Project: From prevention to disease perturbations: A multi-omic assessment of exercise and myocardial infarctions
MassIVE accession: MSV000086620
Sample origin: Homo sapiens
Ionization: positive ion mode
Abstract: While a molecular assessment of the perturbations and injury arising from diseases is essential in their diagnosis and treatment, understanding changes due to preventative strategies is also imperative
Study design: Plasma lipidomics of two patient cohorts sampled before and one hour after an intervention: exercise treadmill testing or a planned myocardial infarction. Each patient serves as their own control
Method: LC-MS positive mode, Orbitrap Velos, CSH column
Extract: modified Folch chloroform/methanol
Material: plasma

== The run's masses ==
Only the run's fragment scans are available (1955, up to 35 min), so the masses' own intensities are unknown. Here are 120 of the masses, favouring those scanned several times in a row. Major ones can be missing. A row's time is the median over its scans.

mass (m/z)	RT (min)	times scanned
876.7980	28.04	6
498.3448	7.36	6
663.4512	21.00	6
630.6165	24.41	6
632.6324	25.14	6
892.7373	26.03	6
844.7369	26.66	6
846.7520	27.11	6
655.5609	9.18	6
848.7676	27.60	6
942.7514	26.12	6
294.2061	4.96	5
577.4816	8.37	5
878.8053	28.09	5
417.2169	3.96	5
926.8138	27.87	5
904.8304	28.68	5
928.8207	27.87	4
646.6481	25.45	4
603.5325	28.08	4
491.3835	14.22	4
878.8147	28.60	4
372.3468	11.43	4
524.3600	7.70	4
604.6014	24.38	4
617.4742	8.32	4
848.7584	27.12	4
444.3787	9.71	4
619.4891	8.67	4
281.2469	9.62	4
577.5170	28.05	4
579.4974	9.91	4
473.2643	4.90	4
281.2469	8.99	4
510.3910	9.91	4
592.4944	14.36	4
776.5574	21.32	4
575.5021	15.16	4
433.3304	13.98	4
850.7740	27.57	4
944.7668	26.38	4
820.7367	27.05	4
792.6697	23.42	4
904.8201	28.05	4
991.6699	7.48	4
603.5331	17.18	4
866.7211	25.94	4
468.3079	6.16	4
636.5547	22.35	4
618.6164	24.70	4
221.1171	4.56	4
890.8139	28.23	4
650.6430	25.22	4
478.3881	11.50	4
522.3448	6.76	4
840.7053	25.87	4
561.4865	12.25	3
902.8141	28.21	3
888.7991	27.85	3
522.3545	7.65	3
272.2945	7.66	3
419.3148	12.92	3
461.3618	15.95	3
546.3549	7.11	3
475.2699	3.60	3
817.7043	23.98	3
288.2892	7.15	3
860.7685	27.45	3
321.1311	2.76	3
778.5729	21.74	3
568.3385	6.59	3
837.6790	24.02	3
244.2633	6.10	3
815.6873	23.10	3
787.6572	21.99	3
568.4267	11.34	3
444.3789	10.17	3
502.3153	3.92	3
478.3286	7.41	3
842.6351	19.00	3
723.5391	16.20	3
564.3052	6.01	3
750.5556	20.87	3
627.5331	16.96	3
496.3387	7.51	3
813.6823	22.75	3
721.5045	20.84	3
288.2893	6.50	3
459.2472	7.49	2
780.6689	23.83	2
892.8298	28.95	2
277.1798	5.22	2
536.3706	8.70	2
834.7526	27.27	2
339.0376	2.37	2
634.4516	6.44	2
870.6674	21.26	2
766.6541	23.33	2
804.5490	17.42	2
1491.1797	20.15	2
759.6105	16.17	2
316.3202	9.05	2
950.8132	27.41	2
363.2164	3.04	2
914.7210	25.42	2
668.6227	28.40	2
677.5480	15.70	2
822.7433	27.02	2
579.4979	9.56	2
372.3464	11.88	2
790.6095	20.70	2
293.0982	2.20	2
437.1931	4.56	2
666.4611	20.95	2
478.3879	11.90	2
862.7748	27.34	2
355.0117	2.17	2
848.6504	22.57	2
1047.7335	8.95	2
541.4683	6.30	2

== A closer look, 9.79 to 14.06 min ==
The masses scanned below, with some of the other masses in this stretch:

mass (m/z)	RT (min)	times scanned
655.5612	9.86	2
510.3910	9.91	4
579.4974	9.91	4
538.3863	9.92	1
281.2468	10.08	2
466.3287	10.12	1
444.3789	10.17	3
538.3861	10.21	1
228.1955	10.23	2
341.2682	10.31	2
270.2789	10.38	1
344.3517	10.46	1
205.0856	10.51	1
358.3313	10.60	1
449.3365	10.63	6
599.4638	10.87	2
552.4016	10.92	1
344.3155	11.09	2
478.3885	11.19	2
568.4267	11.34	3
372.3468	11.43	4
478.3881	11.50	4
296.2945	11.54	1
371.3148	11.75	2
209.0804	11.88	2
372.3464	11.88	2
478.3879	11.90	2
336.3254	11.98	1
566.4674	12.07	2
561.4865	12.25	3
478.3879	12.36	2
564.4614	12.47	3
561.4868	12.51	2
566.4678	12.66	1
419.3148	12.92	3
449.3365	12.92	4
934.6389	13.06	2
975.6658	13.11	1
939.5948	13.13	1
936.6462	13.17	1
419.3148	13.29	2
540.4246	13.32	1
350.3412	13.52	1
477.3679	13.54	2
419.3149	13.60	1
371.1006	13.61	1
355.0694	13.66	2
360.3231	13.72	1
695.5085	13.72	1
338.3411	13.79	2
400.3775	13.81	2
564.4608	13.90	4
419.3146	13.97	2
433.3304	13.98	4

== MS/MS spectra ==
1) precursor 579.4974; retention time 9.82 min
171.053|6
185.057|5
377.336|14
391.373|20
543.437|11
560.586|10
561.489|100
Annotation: Tentative composition C36H67O5+.
Annotated peaks: 561.489 C36H65O4+ loss of H2O

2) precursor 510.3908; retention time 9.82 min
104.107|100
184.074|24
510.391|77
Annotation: Probably LPC O-18:0, C26H56NO6P, as [M+H]+.
Annotated peaks: 104.107 C5H14NO+; 184.074 C5H15NO4P+; 510.391 C26H57NO6P+ (precursor)

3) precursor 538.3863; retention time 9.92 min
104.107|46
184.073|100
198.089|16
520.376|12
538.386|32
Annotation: Lipid: LPC 19:0 (C27H56NO7P, [M+H]+).
Annotated peaks: 104.107 C5H14NO+; 184.073 C5H15NO4P+; 198.089 C6H17NO4P+; 520.376 C27H55NO6P+ loss of H2O; 538.386 C27H57NO7P+ (precursor)

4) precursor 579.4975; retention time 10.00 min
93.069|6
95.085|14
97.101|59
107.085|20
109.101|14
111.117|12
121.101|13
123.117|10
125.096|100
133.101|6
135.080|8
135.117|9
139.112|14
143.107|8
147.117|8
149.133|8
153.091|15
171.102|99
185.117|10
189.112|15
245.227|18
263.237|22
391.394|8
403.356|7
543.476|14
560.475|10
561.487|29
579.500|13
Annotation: Tentative composition C36H67O5+. Another ion of the same compound would help confirm this.
Annotated peaks: 93.069 C7H9+; 95.085 C7H11+; 97.101 C7H13+; 107.085 C8H11+; 109.101 C8H13+; 111.117 C8H15+; 121.101 C9H13+; 123.117 C9H15+; 125.096 C8H13O+; 133.101 C10H13+; 135.080 C9H11O+; 135.117 C10H15+; 139.112 C9H15O+; 143.107 C8H15O2+; 147.117 C11H15+; 149.133 C11H17+; 153.091 C9H13O2+; 171.102 C9H15O3+; 185.117 C10H17O3+; 189.112 C9H17O4+; 245.227 C18H29+; 263.237 C18H31O+; 391.394 C27H51O+; 403.356 C27H47O2+; 543.476 C36H63O3+ loss of 2 H2O; 561.487 C36H65O4+ loss of H2O; 579.500 C36H67O5+ (precursor)

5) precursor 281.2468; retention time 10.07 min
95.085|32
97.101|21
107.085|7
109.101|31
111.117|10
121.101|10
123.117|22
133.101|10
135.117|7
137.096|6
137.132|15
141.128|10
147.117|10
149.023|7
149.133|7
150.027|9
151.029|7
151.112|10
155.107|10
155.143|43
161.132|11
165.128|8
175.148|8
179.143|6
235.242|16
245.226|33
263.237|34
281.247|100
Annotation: The ion is C18H33O2+.
Annotated peaks: 95.085 C7H11+; 97.101 C7H13+; 107.085 C8H11+; 109.101 C8H13+; 111.117 C8H15+; 121.101 C9H13+; 123.117 C9H15+; 133.101 C10H13+; 135.117 C10H15+; 137.096 C9H13O+; 137.132 C10H17+; 141.128 C9H17O+; 147.117 C11H15+; 149.133 C11H17+; 151.112 C10H15O+; 155.107 C9H15O2+; 155.143 C10H19O+; 165.128 C11H17O+; 179.143 C12H19O+; 235.242 C17H31+ loss of CH2O2; 245.226 C18H29+ loss of 2 H2O; 263.237 C18H31O+ loss of H2O; 281.247 C18H33O2+ (precursor)

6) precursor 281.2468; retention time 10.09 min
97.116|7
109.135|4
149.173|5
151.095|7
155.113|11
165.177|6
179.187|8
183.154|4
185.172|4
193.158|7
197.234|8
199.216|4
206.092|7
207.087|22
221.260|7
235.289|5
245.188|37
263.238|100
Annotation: Likely formula C18H32O2 ([M+H]+, ion C18H33O2+).

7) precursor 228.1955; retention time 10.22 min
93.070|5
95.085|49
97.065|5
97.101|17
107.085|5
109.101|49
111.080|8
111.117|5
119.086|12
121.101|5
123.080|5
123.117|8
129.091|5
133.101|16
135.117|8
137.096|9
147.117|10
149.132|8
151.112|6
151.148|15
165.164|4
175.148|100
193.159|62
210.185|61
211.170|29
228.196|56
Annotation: The ion is C13H26NO2+.
Annotated peaks: 93.070 C7H9+; 95.085 C7H11+; 97.065 C6H9O+; 97.101 C7H13+; 107.085 C8H11+; 109.101 C8H13+; 111.080 C7H11O+; 111.117 C8H15+; 119.086 C9H11+; 121.101 C9H13+; 123.080 C8H11O+; 123.117 C9H15+; 129.091 C7H13O2+ loss of C6H13N; 133.101 C10H13+; 135.117 C10H15+; 147.117 C11H15+; 149.132 C11H17+; 151.112 C10H15O+; 151.148 C11H19+ loss of C2H7NO2; 165.164 C12H21+ loss of CH5NO2; 175.148 C13H19+ loss of 2 H2O + NH3; 193.159 C13H21O+ loss of H2O + NH3; 210.185 C13H24NO+ loss of H2O; 211.170 C13H23O2+ loss of NH3; 228.196 C13H26NO2+ (precursor)

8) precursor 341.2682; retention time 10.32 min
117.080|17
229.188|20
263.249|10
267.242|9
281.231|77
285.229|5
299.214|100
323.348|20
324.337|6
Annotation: Tentative composition C20H37O4+. This scan alone may not settle the call. Some main peaks are unassigned, so the spectrum may be mixed.

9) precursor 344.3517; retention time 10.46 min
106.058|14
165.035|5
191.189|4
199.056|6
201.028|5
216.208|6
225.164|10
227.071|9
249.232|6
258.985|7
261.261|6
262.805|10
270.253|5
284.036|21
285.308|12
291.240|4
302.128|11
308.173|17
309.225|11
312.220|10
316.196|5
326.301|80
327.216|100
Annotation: Tentative composition C21H46NO2+. Some main peaks are unassigned, so the spectrum may be mixed.

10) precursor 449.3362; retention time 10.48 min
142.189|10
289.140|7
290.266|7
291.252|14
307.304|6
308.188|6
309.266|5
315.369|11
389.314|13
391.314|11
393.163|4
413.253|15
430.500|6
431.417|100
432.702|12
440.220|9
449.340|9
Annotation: The ion is C26H45N2O4+. This scan alone may not settle the call. Some main peaks are unassigned, so the spectrum may be mixed.

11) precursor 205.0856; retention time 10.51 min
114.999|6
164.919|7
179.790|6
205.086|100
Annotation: Tentative composition C12H13O3+.

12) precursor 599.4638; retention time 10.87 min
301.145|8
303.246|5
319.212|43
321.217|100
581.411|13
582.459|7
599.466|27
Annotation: Likely formula C36H64O5 ([M+Na]+, ion C36H64NaO5+). This scan alone may not settle the call.

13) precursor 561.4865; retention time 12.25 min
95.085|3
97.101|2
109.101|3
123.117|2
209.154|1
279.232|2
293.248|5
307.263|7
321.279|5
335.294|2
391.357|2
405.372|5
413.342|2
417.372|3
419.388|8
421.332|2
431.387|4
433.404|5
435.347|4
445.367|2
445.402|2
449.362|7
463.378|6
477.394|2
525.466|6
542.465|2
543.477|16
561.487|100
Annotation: The ion is C36H65O4+. Class: Fatty Acyls.
Annotated peaks: 95.085 C7H11+; 97.101 C7H13+; 109.101 C8H13+; 123.117 C9H15+; 209.154 C13H21O2+; 279.232 C18H31O2+; 293.248 C19H33O2+; 307.263 C20H35O2+; 321.279 C21H37O2+; 335.294 C22H39O2+; 391.357 C26H47O2+; 405.372 C27H49O2+; 417.372 C28H49O2+; 419.388 C28H51O2+; 421.332 C26H45O4+; 431.387 C29H51O2+; 433.404 C29H53O2+; 435.347 C27H47O4+; 445.367 C29H49O3+; 449.362 C28H49O4+; 463.378 C29H51O4+ loss of C7H14; 477.394 C30H53O4+ loss of C6H12; 525.466 C36H61O2+ loss of 2 H2O; 543.477 C36H63O3+ loss of H2O; 561.487 C36H65O4+ (precursor)

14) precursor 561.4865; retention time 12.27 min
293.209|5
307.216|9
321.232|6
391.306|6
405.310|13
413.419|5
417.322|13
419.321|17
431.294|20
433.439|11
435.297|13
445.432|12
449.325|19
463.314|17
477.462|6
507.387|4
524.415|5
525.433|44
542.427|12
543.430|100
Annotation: The ion is C36H65O4+. This scan alone may not settle the call. Some main peaks are unassigned, so the spectrum may be mixed.

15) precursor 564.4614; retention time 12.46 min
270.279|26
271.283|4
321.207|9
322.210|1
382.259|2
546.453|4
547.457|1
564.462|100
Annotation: Formula C34H61NO5 ([M+H]+), rings plus double bonds: 5. No structure assigned.
Annotated peaks: 270.279 C17H36NO+; 321.207 C19H29O4+; 382.259 C21H36NO5+; 546.453 C34H60NO4+ loss of H2O; 564.462 C34H62NO5+ (precursor)

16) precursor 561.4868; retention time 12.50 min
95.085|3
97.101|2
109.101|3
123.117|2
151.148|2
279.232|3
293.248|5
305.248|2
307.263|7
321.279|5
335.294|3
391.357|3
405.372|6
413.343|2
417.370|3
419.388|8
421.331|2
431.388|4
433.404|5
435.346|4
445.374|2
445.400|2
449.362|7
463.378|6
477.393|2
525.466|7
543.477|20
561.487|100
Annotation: The ion is C36H65O4+. Class: Fatty Acyls.
Annotated peaks: 95.085 C7H11+; 97.101 C7H13+; 109.101 C8H13+; 123.117 C9H15+; 151.148 C11H19+; 279.232 C18H31O2+; 293.248 C19H33O2+; 305.248 C20H33O2+; 307.263 C20H35O2+; 321.279 C21H37O2+; 335.294 C22H39O2+; 391.357 C26H47O2+; 405.372 C27H49O2+; 419.388 C28H51O2+; 421.331 C26H45O4+; 431.388 C29H51O2+; 433.404 C29H53O2+; 435.346 C27H47O4+; 449.362 C28H49O4+; 463.378 C29H51O4+ loss of C7H14; 477.393 C30H53O4+ loss of C6H12; 525.466 C36H61O2+ loss of 2 H2O; 543.477 C36H63O3+ loss of H2O; 561.487 C36H65O4+ (precursor)

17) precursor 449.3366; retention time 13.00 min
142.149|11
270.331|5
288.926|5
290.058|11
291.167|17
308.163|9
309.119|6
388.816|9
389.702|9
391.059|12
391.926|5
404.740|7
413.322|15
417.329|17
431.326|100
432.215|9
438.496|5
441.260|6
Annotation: The ion is C26H45N2O4+.
Annotated peaks: 431.326 C26H43N2O3+ loss of H2O

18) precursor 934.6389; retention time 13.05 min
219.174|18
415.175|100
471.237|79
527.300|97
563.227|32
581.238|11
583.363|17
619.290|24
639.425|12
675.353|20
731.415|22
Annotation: Tentatively CC(C)(C)c1cc(CCC(=O)OCC(CO)(COC(=O)CCc2cc(C(C)(C)C)c(O)c(C(C)(C)C)c2)COC(=O)CCc2cc(C(C)(C)C)c(O)c(C(C)(C)C)c2)cc(C(C)(C)C)c1O (C56H84O10, [M+NH4]+).
Annotated peaks: 219.174 C15H23O+; 415.175 C23H27O7+; 471.237 C27H35O7+; 527.300 C31H43O7+; 581.238 C32H37O10+; 583.363 C35H51O7+; 639.425 C39H59O7+
Ranked candidates for C56H84O10 [M+NH4]+: CC(C)(C)c1cc(CCC(=O)OCC(CO)(COC(=O)CCc2cc(C(C)(C)C)c(O)c(C(C)(C)C)c2)COC(=O)CCc2cc(C(C)(C)C)c(O)c(C(C)(C)C)c2)cc(C(C)(C)C)c1O 0.70; not listed 0.30

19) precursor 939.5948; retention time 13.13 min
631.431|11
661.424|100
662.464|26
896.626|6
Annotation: Appears at about the same time as scan 18, and the two masses fit one molecule, C56H84O10, as [M+NH4]+ there and [M+Na]+ here. Tentatively CC(C)(C)c1cc(CCC(=O)OCC(CO)(COC(=O)CCc2cc(C(C)(C)C)c(O)c(C(C)(C)C)c2)COC(=O)CCc2cc(C(C)(C)C)c(O)c(C(C)(C)C)c2)cc(C(C)(C)C)c1O (C56H84O10, [M+Na]+). Another ion of the same compound would help confirm this.
Annotated peaks: 631.431 C39H60NaO5+; 661.424 C43H58NaO4+; 662.464 C44H63NaO3+•

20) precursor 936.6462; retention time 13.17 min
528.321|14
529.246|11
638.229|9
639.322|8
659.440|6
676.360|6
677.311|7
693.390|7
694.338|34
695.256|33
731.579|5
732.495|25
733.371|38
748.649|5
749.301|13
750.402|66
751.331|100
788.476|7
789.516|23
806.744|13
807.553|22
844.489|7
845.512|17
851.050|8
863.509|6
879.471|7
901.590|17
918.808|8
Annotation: Tentative composition C56H88NO10+. What was isolated is the M+2 isotope of that ion.

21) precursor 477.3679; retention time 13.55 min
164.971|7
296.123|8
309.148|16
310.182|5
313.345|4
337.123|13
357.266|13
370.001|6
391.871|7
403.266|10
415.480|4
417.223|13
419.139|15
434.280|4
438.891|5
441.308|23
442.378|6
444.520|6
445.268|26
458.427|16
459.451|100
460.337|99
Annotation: Tentative composition C28H49N2O4+. Some main peaks are unassigned, so the spectrum may be mixed.

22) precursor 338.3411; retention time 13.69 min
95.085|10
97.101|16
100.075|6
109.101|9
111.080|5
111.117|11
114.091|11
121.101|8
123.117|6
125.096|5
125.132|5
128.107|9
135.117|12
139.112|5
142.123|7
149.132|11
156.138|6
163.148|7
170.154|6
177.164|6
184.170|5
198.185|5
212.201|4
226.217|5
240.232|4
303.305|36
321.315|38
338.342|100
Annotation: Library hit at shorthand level: FA 22:1 amide | C22H43NO | [M+H]+. Double-bond position and branching are not determined. Compound class: fatty acid amide.
Annotated peaks: 97.101 C7H13+; 109.101 C8H13+; 111.117 C8H15+; 114.091 C6H12NO+; 121.101 C9H13+; 123.117 C9H15+; 125.132 C9H17+; 128.107 C7H14NO+; 135.117 C10H15+; 139.112 C9H15O+; 142.123 C8H16NO+; 149.132 C11H17+; 156.138 C9H18NO+; 163.148 C12H19+; 170.154 C10H20NO+; 177.164 C13H21+; 184.170 C11H22NO+; 198.185 C12H24NO+; 212.201 C13H26NO+; 226.217 C14H28NO+; 240.232 C15H30NO+ loss of C7H14; 303.305 C22H39+ loss of H2O + NH3; 321.315 C22H41O+ loss of NH3; 338.342 C22H44NO+ (precursor)

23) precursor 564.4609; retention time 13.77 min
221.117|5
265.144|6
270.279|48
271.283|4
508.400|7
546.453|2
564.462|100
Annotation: Best formula C34H61NO5 as [M+H]+; not identified further.
Annotated peaks: 221.117 C13H17O3+; 265.144 C15H21O4+; 270.279 C17H36NO+; 508.400 C30H54NO5+ loss of C4H8; 546.453 C34H60NO4+ loss of H2O; 564.462 C34H62NO5+ (precursor)

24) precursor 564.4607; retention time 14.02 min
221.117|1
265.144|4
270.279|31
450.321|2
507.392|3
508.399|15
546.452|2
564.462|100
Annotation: Formula C34H61NO5 ([M+H]+), rings plus double bonds: 5. No structure assigned.
Annotated peaks: 221.117 C13H17O3+; 265.144 C15H21O4+; 270.279 C17H36NO+; 450.321 C26H44NO5+; 507.392 C30H53NO5+•; 508.399 C30H54NO5+ loss of C4H8; 546.452 C34H60NO4+ loss of H2O; 564.462 C34H62NO5+ (precursor)

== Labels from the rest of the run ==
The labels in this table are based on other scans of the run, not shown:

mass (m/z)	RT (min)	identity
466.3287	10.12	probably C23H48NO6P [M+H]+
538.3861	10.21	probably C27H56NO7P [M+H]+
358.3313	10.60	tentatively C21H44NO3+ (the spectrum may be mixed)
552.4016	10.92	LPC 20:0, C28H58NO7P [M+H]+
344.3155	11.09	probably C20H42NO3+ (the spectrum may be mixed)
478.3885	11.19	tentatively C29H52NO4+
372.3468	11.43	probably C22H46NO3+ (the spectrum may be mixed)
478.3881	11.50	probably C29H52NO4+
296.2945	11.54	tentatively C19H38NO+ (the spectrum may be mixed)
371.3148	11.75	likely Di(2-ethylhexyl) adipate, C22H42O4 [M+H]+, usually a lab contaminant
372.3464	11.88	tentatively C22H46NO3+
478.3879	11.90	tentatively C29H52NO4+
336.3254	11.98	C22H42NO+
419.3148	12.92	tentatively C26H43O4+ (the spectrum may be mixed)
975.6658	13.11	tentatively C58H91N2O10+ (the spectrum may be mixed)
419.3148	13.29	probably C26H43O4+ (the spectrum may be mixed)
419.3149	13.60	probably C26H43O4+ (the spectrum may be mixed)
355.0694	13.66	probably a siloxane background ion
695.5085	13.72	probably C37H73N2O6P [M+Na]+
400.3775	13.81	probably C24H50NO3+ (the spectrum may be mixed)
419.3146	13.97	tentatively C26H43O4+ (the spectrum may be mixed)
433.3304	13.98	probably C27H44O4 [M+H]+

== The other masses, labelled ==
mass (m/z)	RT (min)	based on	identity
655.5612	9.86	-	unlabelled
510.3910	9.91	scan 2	likely LPC O-18:0, C26H56NO6P [M+H]+
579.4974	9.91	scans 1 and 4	tentatively C36H67O5+
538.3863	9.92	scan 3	LPC 19:0, C27H56NO7P [M+H]+
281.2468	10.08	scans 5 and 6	probably C18H32O2 [M+H]+
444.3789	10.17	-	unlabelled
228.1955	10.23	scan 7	C13H26NO2+
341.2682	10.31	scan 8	tentatively C20H37O4+ (the spectrum may be mixed)
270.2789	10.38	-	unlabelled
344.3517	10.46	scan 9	tentatively C21H46NO2+ (the spectrum may be mixed)
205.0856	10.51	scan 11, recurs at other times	tentatively C12H13O3+ (perhaps background, or a peak's tail)
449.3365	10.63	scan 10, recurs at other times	probably C26H45N2O4+ (the spectrum may be mixed) (perhaps background, or a peak's tail)
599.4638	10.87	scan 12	probably C36H64O5 [M+Na]+
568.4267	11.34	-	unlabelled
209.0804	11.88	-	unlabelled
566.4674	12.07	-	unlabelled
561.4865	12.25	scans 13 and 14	C36H65O4+
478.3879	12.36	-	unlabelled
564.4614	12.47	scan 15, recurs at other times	probably C34H61NO5 [M+H]+ (perhaps background, or a peak's tail)
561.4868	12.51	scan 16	C36H65O4+
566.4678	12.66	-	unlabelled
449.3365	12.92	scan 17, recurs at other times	C26H45N2O4+ (perhaps background, or a peak's tail)
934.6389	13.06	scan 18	tentatively CC(C)(C)c1cc(CCC(=O)OCC(CO)(COC(=O)CCc2cc(C(C)(C)C)c(O)c(C(C)(C)C)c2)COC(=O)CCc2cc(C(C)(C)C)c(O)c(C(C)(C)C)c2)cc(C(C)(C)C)c1O, C56H84O10 [M+NH4]+, usually a lab contaminant
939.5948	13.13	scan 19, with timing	probably [M+Na]+ of the molecule that gives 934.6389 (C56H84O10), usually a lab contaminant
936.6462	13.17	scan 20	perhaps an isotope peak of C56H88NO10+
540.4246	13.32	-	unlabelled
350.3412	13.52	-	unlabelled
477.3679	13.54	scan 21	tentatively C28H49N2O4+ (the spectrum may be mixed)
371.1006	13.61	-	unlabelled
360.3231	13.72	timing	probably [M+Na]+ of the molecule that gives 338.3411 (putatively FA 22:1 amide), usually a lab contaminant
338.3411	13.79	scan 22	putatively FA 22:1 amide, C22H43NO [M+H]+, usually a lab contaminant
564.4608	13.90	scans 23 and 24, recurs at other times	probably C34H61NO5 [M+H]+ (perhaps background, or a peak's tail)

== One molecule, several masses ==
- At 13.06 min, 2 masses probably come from one molecule, tentatively CC(C)(C)c1cc(CCC(=O)OCC(CO)(COC(=O)CCc2cc(C(C)(C)C)c(O)c(C(C)(C)C)c2)COC(=O)CCc2cc(C(C)(C)C)c(O)c(C(C)(C)C)c2)cc(C(C)(C)C)c1O (C56H84O10), usually a lab contaminant: 934.6389 [M+NH4]+ and 939.5948 [M+Na]+.
- At 13.79 min, 2 masses probably come from one molecule, putatively FA 22:1 amide (C22H43NO), usually a lab contaminant: 338.3411 [M+H]+ and 360.3231 [M+Na]+.